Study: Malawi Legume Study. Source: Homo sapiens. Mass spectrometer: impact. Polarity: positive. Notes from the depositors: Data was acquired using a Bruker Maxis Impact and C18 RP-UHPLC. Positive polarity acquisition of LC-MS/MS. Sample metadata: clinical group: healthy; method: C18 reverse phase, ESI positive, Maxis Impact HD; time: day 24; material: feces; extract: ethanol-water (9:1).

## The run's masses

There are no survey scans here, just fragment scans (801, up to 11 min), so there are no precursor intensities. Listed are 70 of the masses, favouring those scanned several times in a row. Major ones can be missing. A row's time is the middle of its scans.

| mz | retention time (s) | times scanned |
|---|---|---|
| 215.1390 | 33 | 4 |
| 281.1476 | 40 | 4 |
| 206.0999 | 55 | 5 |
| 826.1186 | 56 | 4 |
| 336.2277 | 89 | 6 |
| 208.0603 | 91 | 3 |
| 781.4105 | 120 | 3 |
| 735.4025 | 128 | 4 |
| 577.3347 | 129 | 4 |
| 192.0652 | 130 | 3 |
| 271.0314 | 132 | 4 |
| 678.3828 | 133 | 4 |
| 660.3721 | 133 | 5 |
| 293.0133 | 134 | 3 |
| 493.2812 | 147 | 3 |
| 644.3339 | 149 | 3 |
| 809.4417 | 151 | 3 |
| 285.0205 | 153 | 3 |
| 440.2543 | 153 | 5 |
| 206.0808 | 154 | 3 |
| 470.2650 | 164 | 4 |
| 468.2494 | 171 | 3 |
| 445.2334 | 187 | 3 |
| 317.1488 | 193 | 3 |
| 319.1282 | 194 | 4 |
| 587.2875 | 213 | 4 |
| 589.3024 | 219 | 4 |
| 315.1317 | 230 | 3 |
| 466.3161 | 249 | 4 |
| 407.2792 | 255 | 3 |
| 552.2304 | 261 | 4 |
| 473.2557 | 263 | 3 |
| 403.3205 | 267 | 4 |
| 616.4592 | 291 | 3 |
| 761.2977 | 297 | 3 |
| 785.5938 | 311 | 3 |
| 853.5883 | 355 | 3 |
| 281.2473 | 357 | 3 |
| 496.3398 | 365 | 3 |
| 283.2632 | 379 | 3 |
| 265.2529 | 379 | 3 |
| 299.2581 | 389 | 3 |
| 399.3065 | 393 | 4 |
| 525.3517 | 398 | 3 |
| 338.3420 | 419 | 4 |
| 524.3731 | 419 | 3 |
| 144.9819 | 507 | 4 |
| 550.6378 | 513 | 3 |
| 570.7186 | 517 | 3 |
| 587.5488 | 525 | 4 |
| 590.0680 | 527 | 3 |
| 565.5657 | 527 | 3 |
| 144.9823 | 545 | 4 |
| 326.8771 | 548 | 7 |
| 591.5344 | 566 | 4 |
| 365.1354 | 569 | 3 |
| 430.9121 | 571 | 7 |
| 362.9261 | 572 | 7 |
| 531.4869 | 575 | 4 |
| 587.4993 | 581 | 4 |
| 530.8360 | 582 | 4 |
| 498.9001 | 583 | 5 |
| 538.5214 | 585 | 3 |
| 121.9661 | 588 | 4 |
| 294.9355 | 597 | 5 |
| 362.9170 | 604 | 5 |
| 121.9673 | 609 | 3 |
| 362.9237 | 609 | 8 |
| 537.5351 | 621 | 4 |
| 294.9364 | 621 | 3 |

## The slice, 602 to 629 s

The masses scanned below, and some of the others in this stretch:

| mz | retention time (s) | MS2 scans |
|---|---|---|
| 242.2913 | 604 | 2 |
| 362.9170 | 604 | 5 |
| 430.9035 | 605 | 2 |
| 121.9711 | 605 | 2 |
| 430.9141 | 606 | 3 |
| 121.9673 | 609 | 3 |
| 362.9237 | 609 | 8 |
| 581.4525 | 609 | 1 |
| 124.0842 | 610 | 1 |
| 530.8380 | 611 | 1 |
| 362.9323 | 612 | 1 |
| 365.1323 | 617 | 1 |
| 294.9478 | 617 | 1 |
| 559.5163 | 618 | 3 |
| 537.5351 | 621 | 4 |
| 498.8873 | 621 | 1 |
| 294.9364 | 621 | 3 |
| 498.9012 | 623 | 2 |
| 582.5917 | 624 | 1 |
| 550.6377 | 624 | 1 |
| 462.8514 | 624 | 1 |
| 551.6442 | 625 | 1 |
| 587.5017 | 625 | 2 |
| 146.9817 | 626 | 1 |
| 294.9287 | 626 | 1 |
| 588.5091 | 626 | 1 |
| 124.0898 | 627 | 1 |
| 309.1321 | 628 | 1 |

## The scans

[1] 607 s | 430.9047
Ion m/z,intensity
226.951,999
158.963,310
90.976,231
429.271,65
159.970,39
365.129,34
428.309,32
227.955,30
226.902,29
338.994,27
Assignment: Likely inorganic or metal-containing ion. Confidence 0.80.

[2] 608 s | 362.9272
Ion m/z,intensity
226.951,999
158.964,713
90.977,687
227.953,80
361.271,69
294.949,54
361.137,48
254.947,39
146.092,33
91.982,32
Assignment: Likely salt cluster ion. Confidence 0.80.

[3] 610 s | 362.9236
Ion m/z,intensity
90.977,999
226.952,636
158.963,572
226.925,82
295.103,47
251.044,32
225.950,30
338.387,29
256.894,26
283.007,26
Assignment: Likely salt cluster ion. Confidence 0.80.

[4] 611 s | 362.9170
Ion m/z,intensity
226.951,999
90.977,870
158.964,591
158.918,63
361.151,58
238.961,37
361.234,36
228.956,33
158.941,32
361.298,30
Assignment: Likely inorganic or metal-containing ion. Confidence 0.80.

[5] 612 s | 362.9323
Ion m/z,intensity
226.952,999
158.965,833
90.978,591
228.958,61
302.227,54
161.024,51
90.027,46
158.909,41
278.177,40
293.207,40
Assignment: Reads as salt cluster ion (C2H9O10SNa6+). Confidence 0.97.

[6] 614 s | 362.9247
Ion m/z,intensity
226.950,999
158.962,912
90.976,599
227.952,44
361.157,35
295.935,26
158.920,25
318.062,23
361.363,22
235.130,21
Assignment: Likely salt cluster ion. Confidence 0.80.

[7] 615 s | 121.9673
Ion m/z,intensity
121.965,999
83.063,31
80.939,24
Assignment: Likely inorganic or metal-containing ion. This scan alone may not settle the call. Confidence 0.57.

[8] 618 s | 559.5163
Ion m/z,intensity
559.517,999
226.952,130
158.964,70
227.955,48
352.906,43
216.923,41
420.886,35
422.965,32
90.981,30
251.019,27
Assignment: Ion formula probably C34H68N2NaO2+. This ion alone may not settle the call.

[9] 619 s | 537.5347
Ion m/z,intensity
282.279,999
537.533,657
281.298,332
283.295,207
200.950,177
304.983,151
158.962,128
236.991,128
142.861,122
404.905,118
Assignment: Ion formula probably C34H69N2O2+.

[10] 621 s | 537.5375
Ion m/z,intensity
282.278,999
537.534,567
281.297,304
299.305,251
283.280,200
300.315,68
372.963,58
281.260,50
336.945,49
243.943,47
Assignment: Tentatively N-[2-(hexadecanoylamino)ethyl]hexadecanamide, CCCCCCCCCCCCCCCC(=O)NCCNC(=O)CCCCCCCCCCCCCCC or a related isomer (C34H68N2O2, [M+H]+). This scan alone may not settle the call. Confidence 0.59.
Peaks: 281.260 C17H33N2O+ | 281.297 C18H37N2+ | 282.278 C18H36NO+ | 299.305 C18H39N2O+ | 537.534 C34H69N2O2+ (precursor)

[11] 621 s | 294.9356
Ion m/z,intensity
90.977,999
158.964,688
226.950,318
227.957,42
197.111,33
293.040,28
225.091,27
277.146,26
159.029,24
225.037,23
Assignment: Likely salt cluster ion. Confidence 0.80.

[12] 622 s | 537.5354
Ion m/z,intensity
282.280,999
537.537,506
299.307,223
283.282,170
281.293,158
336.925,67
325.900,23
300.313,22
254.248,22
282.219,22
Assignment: Tentatively N-[2-(hexadecanoylamino)ethyl]hexadecanamide, CCCCCCCCCCCCCCCC(=O)NCCNC(=O)CCCCCCCCCCCCCCC or a related isomer (C34H68N2O2, [M+H]+). Confidence 0.65. Class: Fatty Acyls.
Peaks: 281.293 C18H37N2+ | 282.280 C18H36NO+ | 299.307 C18H39N2O+ | 537.537 C34H69N2O2+ (precursor)

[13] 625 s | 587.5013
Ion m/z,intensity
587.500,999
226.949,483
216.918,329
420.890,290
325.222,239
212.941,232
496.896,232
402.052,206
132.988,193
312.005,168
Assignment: Ion formula probably C36H68NaO4+. This ion alone may not settle the call.

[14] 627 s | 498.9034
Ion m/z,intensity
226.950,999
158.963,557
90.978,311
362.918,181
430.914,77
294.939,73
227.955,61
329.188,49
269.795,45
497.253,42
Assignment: Likely salt cluster ion. Confidence 0.80.

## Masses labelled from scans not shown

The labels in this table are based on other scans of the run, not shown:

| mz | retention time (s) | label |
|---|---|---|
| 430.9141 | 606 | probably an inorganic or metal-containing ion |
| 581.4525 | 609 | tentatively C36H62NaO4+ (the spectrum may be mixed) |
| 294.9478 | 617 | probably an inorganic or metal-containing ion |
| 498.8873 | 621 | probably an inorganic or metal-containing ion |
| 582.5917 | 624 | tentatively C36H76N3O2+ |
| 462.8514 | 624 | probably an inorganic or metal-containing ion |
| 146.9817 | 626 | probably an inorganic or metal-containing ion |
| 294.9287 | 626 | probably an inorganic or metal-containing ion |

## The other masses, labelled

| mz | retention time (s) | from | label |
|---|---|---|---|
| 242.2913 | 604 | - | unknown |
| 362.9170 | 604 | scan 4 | probably an inorganic or metal-containing ion |
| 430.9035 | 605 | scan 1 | probably an inorganic or metal-containing ion |
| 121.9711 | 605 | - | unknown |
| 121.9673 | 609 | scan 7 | probably an inorganic or metal-containing ion |
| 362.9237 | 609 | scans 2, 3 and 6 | probably a salt cluster ion |
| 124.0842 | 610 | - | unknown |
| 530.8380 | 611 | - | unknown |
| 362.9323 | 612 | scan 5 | probably a salt cluster ion |
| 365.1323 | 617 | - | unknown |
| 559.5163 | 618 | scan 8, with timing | probably [M+Na]+ of the molecule that gives 537.5351 (tentatively N-[2-(hexadecanoylamino)ethyl]hexadecanamide or an isomer), usually a lab contaminant |
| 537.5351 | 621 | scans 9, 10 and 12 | tentatively N-[2-(hexadecanoylamino)ethyl]hexadecanamide or an isomer, C34H68N2O2 [M+H]+, usually a lab contaminant |
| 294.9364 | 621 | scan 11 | probably a salt cluster ion |
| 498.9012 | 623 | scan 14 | probably a salt cluster ion |
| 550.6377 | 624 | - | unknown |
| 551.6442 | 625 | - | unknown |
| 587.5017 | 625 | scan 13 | tentatively C36H68NaO4+ |
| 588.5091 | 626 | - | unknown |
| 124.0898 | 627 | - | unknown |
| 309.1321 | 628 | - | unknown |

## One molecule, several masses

- At 621 s, 2 masses probably come from one molecule, tentatively N-[2-(hexadecanoylamino)ethyl]hexadecanamide or an isomer (C34H68N2O2), usually a lab contaminant: 537.5351 [M+H]+ and 559.5163 [M+Na]+.